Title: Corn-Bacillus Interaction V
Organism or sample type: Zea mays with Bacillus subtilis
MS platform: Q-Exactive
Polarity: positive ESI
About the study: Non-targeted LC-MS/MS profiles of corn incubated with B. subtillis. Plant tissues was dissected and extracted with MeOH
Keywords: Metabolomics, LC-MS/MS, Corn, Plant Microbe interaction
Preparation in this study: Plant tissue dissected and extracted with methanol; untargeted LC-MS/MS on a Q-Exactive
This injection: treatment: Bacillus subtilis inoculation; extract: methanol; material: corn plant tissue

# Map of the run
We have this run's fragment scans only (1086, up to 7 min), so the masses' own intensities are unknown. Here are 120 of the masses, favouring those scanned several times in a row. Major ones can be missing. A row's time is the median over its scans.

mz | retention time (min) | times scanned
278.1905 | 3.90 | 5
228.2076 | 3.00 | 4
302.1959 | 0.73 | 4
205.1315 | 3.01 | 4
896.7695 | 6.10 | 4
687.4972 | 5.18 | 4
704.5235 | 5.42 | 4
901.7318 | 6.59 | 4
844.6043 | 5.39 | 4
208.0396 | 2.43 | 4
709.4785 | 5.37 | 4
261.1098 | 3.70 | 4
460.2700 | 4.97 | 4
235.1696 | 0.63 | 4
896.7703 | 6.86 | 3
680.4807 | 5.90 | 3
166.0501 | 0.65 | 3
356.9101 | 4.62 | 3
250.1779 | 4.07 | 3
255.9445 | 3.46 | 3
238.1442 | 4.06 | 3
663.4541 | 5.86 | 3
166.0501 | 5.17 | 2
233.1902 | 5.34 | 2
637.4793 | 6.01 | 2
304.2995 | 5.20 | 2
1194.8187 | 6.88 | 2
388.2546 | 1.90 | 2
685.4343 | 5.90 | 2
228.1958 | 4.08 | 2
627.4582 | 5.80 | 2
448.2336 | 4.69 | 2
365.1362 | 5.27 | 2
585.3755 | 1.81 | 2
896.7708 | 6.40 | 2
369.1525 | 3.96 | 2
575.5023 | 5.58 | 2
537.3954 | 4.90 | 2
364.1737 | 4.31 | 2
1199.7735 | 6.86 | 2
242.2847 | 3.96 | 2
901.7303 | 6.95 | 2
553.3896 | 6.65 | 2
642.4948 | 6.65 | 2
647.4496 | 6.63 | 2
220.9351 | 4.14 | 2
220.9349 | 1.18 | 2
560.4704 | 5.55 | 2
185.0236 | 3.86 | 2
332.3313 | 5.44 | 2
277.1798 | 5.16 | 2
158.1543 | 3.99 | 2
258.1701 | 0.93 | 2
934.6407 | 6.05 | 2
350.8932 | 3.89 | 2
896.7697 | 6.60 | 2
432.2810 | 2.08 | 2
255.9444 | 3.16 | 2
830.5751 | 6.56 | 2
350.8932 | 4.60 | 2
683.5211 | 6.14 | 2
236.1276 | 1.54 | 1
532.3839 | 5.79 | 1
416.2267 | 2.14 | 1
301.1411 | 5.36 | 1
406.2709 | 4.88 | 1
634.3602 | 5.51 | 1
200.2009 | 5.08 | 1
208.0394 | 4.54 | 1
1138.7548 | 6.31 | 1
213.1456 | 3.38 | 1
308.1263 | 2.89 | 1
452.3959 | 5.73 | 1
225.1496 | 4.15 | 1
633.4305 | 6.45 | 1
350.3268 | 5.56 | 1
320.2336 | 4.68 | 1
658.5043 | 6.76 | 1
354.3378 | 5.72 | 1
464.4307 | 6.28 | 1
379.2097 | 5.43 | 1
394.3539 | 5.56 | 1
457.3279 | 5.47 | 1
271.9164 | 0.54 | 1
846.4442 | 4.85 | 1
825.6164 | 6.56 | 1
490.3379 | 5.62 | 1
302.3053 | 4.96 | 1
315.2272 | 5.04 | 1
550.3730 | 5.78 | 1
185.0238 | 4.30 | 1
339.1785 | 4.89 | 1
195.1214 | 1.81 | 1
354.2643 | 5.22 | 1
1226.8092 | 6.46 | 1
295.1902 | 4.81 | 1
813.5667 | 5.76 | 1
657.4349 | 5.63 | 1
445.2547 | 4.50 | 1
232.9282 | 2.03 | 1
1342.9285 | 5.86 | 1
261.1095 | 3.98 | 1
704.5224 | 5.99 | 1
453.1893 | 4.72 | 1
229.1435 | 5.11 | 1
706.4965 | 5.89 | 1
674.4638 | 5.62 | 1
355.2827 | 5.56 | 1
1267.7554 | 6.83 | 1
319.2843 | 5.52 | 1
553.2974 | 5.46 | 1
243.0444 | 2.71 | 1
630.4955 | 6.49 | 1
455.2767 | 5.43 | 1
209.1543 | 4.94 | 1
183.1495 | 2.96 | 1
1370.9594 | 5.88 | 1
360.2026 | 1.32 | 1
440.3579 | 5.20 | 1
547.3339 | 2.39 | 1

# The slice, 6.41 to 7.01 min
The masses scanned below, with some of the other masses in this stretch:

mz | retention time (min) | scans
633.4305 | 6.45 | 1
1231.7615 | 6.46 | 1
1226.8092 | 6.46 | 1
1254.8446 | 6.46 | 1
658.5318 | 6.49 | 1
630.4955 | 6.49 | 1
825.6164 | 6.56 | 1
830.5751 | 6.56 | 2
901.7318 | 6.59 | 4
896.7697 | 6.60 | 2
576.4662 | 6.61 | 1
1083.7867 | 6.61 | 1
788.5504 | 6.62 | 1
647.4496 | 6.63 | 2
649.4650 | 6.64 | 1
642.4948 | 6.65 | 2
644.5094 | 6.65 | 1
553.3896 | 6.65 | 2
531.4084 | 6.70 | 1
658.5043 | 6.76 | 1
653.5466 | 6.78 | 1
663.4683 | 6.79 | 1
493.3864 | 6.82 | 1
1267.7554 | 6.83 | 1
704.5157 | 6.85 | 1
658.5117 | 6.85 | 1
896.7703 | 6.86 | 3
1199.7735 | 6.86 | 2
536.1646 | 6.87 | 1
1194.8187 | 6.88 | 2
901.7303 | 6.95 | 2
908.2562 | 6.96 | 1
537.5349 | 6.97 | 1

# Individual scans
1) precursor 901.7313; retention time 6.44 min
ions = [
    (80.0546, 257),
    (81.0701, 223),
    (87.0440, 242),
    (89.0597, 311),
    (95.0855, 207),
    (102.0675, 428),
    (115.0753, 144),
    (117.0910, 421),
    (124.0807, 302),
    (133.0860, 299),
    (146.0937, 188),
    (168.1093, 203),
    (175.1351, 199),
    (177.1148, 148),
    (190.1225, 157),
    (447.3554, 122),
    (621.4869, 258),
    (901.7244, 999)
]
Tentative composition C57H98NaO6+.
Fragment ions:
  81.0701 = C6H9+
  87.0440 = C4H7O2+
  95.0855 = C7H11+
  115.0753 = C6H11O2+
  117.0910 = C6H13O2+
  901.7244 = C57H98NaO6+ precursor

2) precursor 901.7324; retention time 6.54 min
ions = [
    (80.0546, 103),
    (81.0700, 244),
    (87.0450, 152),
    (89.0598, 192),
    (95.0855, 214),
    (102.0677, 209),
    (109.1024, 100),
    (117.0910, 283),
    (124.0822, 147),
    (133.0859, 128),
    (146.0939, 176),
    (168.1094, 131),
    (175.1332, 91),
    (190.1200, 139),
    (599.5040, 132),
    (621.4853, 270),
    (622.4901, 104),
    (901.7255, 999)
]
Formula: undetermined. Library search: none.

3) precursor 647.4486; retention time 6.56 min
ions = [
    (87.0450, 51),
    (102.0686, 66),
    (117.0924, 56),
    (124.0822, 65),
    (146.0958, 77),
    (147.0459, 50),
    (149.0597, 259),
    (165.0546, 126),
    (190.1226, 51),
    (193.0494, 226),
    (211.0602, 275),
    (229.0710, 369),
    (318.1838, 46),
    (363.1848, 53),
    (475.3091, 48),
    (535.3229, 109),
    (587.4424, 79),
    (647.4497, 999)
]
Tentative composition C36H64NaO8+. A better scan would help confirm this.
Fragment ions:
  87.0450 = C4H7O2+
  149.0597 = C9H9O2+
  165.0546 = C9H9O3+
  193.0494 = C10H9O4+
  211.0602 = C10H11O5+
  229.0710 = C10H13O6+
  318.1838 = C19H26O4+•
  535.3229 = C28H48NaO8+
  647.4497 = C36H64NaO8+ precursor

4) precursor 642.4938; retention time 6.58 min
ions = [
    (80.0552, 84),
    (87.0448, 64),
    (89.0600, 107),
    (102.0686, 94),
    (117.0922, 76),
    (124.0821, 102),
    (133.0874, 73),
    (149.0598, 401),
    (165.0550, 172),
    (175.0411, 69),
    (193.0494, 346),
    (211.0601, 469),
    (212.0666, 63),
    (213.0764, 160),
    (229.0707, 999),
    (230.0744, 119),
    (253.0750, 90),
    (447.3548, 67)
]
Tentative composition C36H68NO8+.
Candidates for C36H64O8 [M+NH4]+, with the chance of each:
  CC(C)CCCCCCCCCCOC(=O)C1CC(C(=O)O)C(C(=O)O)CC1C(=O)OCCCCCCCCCCC(C)C: 0.11
  not listed: 0.89
Fragment ions:
  87.0448 = C4H7O2+
  149.0598 = C9H9O2+
  165.0550 = C9H9O3+
  193.0494 = C10H9O4+
  211.0601 = C10H11O5+
  213.0764 = C10H13O5+
  229.0707 = C10H13O6+

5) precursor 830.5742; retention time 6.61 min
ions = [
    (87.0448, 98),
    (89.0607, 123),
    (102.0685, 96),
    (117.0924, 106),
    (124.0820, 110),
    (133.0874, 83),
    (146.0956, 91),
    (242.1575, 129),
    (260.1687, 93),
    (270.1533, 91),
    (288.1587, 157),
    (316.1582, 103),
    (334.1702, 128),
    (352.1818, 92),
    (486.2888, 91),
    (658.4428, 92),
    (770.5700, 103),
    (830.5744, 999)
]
Formula: undetermined. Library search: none.

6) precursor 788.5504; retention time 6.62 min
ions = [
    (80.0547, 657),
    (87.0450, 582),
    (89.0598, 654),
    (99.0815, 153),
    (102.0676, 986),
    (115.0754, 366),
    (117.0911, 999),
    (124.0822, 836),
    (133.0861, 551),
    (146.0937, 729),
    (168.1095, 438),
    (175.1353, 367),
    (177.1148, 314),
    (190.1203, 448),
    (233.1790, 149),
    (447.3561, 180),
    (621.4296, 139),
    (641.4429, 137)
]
Formula: undetermined. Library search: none.

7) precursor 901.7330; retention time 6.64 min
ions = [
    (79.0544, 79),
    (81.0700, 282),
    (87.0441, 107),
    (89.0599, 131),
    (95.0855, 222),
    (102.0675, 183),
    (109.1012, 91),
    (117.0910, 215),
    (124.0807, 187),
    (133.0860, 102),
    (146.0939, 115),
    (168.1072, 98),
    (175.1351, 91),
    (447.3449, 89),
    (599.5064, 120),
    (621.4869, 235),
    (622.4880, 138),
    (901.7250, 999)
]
Formula: undetermined. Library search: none.

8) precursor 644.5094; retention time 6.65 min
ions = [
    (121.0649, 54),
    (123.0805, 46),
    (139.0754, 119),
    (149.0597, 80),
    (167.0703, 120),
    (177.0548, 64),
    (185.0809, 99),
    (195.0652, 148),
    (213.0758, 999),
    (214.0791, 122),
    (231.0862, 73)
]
C36H70NO8+; most likely C36H66O8 as [M+NH4]+. No structure assigned.
Fragment ions:
  121.0649 = C8H9O+
  123.0805 = C8H11O+
  139.0754 = C8H11O2+
  149.0597 = C9H9O2+
  167.0703 = C9H11O3+
  177.0548 = C10H9O3+
  185.0809 = C9H13O4+
  195.0652 = C10H11O4+
  213.0758 = C10H13O5+
  231.0862 = C10H15O6+

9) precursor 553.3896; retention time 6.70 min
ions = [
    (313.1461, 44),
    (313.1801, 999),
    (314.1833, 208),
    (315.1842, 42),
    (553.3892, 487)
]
C30H58NaO5S+; most likely C30H58O5S as [M+Na]+. No structure assigned.
Candidates for C30H58O5S [M+Na]+, with the chance of each:
  Didodecyl 3,3'-sulphinylbispropionate, CCCCCCCCCCCCOC(=O)CC[S+]([O-])CCC(=O)OCCCCCCCCCCCC: 0.37
  not listed: 0.63
Fragment ions:
  313.1461 = C14H26NaO4S+
  313.1801 = C15H30NaO3S+
  553.3892 = C30H58NaO5S+ precursor

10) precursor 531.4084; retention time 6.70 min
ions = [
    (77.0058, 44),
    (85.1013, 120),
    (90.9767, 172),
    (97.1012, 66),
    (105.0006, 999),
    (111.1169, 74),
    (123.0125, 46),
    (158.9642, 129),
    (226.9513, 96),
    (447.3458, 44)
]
Elutes with scan 9, and the two masses fit one molecule, C30H58O5S, as [M+Na]+ there and [M+H]+ here. That would make the ion C30H59O5S+.
Candidates for C30H58O5S [M+H]+, with the chance of each:
  Didodecyl 3,3'-sulphinylbispropionate, CCCCCCCCCCCCOC(=O)CC[S+]([O-])CCC(=O)OCCCCCCCCCCCC: 0.20
  CCCCCCCCCCCCOC(=O)CCSCC(O)C(=O)OCCCCCCCCCCCC: 0.07
  CCCCCCCCCCCCOC(=O)CCSCCC(=O)OCCCCCCCCCCCCO (in silico): 0.06
  CCCCCCCCCCCCOC(=O)CCSCCC(=O)OCCCCCCC(O)CCCCC: 0.05
  not listed: 0.62
Fragment ions:
  77.0058 = C2H5OS+
  85.1013 = C6H13+
  97.1012 = C7H13+
  105.0006 = C3H5O2S+
  111.1169 = C8H15+

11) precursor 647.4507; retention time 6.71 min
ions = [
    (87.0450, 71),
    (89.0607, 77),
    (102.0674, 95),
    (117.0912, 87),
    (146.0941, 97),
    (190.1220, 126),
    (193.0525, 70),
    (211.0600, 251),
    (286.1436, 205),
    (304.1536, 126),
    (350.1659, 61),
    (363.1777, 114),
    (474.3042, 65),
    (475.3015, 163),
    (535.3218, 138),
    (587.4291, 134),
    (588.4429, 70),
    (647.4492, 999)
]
Ion formula C36H64NaO8+; adduct and structure open. A better scan would help confirm this.

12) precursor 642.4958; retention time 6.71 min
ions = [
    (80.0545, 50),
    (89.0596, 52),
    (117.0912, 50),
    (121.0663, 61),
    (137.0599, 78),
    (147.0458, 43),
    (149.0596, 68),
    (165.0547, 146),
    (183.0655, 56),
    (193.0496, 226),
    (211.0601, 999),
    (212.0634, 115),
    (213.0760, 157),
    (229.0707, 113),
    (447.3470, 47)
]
[M+NH4]+ of C36H64O8; a weak lead is 4,6-bis(tridecoxycarbonyl)cyclohexane-1,3-dicarboxylic acid, CCCCCCCCCCCCCOC(=O)C1CC(C(=O)OCCCCCCCCCCCCC)C(C(=O)O)CC1C(=O)O or something close to it. Likely class: Carboxylic acids and derivatives.
Fragment ions:
  117.0912 = C6H13O2+
  137.0599 = C8H9O2+
  149.0596 = C9H9O2+
  165.0547 = C9H9O3+
  183.0655 = C9H11O4+
  193.0496 = C10H9O4+
  211.0601 = C10H11O5+
  213.0760 = C10H13O5+
  229.0707 = C10H13O6+

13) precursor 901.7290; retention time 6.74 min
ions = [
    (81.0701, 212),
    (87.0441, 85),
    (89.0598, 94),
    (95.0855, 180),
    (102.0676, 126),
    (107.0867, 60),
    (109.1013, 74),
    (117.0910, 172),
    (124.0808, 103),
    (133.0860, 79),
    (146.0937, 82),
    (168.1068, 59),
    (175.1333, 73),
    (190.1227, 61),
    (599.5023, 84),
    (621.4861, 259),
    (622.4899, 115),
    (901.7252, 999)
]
Tentative composition C57H98NaO6+.
Fragment ions:
  81.0701 = C6H9+
  87.0441 = C4H7O2+
  95.0855 = C7H11+
  109.1013 = C8H13+
  117.0910 = C6H13O2+
  175.1333 = C9H19O3+
  901.7252 = C57H98NaO6+ precursor

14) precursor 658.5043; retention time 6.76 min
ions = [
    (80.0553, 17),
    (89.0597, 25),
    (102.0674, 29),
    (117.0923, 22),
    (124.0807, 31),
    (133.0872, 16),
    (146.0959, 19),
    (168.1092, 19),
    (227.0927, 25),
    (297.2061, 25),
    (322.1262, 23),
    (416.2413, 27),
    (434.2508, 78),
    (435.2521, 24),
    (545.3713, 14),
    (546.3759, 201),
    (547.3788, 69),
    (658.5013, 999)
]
Formula: undetermined. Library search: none.

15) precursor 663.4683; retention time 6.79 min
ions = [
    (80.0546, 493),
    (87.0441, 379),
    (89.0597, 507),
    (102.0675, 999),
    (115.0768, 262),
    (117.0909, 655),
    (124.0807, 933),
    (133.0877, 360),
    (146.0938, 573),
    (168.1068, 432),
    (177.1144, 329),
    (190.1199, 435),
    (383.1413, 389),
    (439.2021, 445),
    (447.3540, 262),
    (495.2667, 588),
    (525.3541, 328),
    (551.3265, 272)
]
Formula: undetermined. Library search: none.

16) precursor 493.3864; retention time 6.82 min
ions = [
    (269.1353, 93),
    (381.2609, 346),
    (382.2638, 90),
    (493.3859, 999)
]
Tentative composition C28H54NaO5+. A better scan would help confirm this.
Candidates for C28H54O5 [M+Na]+, with the chance of each:
  hexadecyl 2-(2-octan-4-yloxy-2-oxoethoxy)acetate, CCCCCCCCCCCCCCCCOC(=O)COCC(=O)OC(CCC)CCCC: 0.10
  not listed: 0.90
Fragment ions:
  269.1353 = C12H22NaO5+
  381.2609 = C20H38NaO5+
  493.3859 = C28H54NaO5+ precursor

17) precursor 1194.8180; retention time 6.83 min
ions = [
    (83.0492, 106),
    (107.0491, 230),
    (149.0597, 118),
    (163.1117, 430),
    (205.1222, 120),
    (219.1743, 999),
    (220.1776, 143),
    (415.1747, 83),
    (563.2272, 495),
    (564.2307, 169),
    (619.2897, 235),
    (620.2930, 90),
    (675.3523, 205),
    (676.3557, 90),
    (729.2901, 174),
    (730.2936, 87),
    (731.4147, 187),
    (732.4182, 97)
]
[M+NH4]+ of C73H108O12, probably Antioxidant 1010, CC(C)(C)c1cc(CCC(=O)OCC(COC(=O)CCc2cc(C(C)(C)C)c(O)c(C(C)(C)C)c2)(COC(=O)CCc2cc(C(C)(C)C)c(O)c(C(C)(C)C)c2)COC(=O)CCc2cc(C(C)(C)C)c(O)c(C(C)(C)C)c2)cc(C(C)(C)C)c1O.
Candidates for C73H108O12 [M+NH4]+, with the chance of each:
  Antioxidant 1010, CC(C)(C)c1cc(CCC(=O)OCC(COC(=O)CCc2cc(C(C)(C)C)c(O)c(C(C)(C)C)c2)(COC(=O)CCc2cc(C(C)(C)C)c(O)c(C(C)(C)C)c2)COC(=O)CCc2cc(C(C)(C)C)c(O)c(C(C)(C)C)c2)cc(C(C)(C)C)c1O: 0.84
  not listed: 0.16
Fragment ions:
  83.0492 = C5H7O+
  107.0491 = C7H7O+ hydroxybenzyl
  149.0597 = C9H9O2+
  163.1117 = C11H15O+
  205.1222 = C13H17O2+
  219.1743 = C15H23O+ from *Cc1cc(C(C)(C)C)c(O)c(C(C)(C)C)c1
  415.1747 = C23H27O7+
  675.3523 = C40H51O9+
  729.2901 = C41H45O12+
  731.4147 = C44H59O9+

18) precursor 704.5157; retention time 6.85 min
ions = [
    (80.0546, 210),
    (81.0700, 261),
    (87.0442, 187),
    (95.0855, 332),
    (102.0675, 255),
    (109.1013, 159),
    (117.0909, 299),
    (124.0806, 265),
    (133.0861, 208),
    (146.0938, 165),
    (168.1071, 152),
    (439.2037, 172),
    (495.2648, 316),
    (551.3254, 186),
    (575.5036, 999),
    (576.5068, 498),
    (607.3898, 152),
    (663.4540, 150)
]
Formula: undetermined. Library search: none.

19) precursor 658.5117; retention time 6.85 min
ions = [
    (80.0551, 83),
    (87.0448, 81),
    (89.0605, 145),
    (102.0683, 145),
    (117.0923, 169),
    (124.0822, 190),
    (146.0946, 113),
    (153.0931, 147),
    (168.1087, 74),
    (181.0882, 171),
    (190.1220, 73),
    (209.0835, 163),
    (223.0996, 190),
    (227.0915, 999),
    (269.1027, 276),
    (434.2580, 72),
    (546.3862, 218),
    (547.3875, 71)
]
Formula: undetermined. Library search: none.

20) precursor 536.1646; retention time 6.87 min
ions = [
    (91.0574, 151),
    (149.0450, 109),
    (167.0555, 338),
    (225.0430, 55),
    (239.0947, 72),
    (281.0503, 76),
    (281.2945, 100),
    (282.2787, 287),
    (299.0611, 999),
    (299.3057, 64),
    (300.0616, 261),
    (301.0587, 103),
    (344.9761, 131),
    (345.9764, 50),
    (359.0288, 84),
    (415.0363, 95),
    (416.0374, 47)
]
Reads as siloxane background ion.

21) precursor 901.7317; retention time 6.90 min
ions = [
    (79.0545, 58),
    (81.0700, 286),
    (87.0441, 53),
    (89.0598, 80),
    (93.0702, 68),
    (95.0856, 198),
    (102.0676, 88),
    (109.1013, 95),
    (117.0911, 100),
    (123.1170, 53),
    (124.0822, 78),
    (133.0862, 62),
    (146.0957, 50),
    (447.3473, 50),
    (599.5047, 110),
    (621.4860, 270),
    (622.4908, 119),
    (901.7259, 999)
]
Tentative composition C57H98NaO6+.
Fragment ions:
  79.0545 = C6H7+
  81.0700 = C6H9+
  87.0441 = C4H7O2+
  93.0702 = C7H9+
  95.0856 = C7H11+
  109.1013 = C8H13+
  117.0911 = C6H13O2+
  123.1170 = C9H15+
  447.3473 = C28H47O4+
  599.5047 = C39H67O4+
  901.7259 = C57H98NaO6+ precursor

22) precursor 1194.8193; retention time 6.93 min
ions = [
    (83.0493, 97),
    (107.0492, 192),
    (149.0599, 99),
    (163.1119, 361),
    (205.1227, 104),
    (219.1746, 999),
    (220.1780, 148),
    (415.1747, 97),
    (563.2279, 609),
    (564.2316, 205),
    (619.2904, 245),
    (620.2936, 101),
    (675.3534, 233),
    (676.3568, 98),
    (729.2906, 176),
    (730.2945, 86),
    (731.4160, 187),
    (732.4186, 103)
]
[M+NH4]+ of C73H108O12, probably Antioxidant 1010, CC(C)(C)c1cc(CCC(=O)OCC(COC(=O)CCc2cc(C(C)(C)C)c(O)c(C(C)(C)C)c2)(COC(=O)CCc2cc(C(C)(C)C)c(O)c(C(C)(C)C)c2)COC(=O)CCc2cc(C(C)(C)C)c(O)c(C(C)(C)C)c2)cc(C(C)(C)C)c1O.
Candidates for C73H108O12 [M+NH4]+, with the chance of each:
  Antioxidant 1010, CC(C)(C)c1cc(CCC(=O)OCC(COC(=O)CCc2cc(C(C)(C)C)c(O)c(C(C)(C)C)c2)(COC(=O)CCc2cc(C(C)(C)C)c(O)c(C(C)(C)C)c2)COC(=O)CCc2cc(C(C)(C)C)c(O)c(C(C)(C)C)c2)cc(C(C)(C)C)c1O: 0.83
  not listed: 0.17
Fragment ions:
  83.0493 = C5H7O+
  107.0492 = C7H7O+ hydroxybenzyl
  149.0599 = C9H9O2+
  163.1119 = C11H15O+
  205.1227 = C13H17O2+
  219.1746 = C15H23O+ from *Cc1cc(C(C)(C)C)c(O)c(C(C)(C)C)c1
  415.1747 = C23H27O7+
  675.3534 = C40H51O9+
  729.2906 = C41H45O12+
  731.4160 = C44H59O9+

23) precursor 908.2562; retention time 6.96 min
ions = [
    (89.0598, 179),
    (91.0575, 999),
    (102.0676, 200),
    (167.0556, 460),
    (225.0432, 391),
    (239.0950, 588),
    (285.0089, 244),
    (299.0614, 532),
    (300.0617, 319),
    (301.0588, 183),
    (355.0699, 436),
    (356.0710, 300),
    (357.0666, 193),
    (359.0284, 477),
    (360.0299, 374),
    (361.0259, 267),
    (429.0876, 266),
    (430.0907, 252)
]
Formula: undetermined. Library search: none.

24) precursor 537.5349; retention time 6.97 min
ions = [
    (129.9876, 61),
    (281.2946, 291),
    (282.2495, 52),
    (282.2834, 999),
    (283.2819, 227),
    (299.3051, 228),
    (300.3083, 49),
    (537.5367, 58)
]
Ion formula C34H69N2O2+; adduct and structure open. A better scan would help confirm this. Some main peaks are unassigned, so the spectrum may be mixed.

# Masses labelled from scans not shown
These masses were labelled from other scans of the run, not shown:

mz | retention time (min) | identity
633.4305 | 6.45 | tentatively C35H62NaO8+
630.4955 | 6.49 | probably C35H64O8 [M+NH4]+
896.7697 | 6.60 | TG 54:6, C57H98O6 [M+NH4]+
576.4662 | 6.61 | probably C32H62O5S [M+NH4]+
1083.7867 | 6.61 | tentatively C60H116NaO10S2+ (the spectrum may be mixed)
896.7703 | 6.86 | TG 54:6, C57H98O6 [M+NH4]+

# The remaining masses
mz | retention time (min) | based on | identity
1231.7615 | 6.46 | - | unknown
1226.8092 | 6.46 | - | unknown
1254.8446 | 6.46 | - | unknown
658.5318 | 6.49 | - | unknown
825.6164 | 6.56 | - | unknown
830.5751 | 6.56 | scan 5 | unknown
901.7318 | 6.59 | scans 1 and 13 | tentatively C57H98NaO6+
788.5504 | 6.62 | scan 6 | unknown
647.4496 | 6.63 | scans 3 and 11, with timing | probably [M+Na]+ of the molecule that gives 642.4948 (C36H64O8), usually a lab contaminant
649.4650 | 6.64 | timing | probably [M+Na]+ of the molecule that gives 644.5094 (C36H66O8)
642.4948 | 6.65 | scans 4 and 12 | tentatively 4,6-bis(tridecoxycarbonyl)cyclohexane-1,3-dicarboxylic acid or an isomer, C36H64O8 [M+NH4]+, usually a lab contaminant
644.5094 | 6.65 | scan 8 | probably C36H66O8 [M+NH4]+
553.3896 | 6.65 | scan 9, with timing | probably [M+Na]+ of the molecule that gives 531.4084 (C30H58O5S)
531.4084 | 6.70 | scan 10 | probably C30H58O5S [M+H]+
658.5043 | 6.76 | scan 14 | unknown
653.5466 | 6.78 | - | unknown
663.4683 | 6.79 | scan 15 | unknown
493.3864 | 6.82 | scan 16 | tentatively C28H54NaO5+
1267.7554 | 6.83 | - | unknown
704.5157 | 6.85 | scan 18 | unknown
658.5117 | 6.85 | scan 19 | unknown
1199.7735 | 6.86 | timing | probably [M+Na]+ of the molecule that gives 1194.8187 (likely Antioxidant 1010), usually a lab contaminant
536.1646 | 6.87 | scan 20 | probably a siloxane background ion
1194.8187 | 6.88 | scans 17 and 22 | likely Antioxidant 1010, C73H108O12 [M+NH4]+, usually a lab contaminant
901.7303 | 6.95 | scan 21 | tentatively C57H98NaO6+
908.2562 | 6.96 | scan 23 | unknown
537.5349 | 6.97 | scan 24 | probably C34H69N2O2+ (the spectrum may be mixed)

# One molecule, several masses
- At 6.65 min, 2 masses probably come from one molecule, tentatively 4,6-bis(tridecoxycarbonyl)cyclohexane-1,3-dicarboxylic acid or an isomer (C36H64O8), usually a lab contaminant: 642.4948 [M+NH4]+ and 647.4496 [M+Na]+.
- At 6.65 min, 2 masses probably come from one molecule, C36H66O8: 644.5094 [M+NH4]+ and 649.4650 [M+Na]+.
- At 6.70 min, 2 masses probably come from one molecule, C30H58O5S: 531.4084 [M+H]+ and 553.3896 [M+Na]+.
- At 6.88 min, 2 masses probably come from one molecule, likely Antioxidant 1010 (C73H108O12), usually a lab contaminant: 1194.8187 [M+NH4]+ and 1199.7735 [M+Na]+.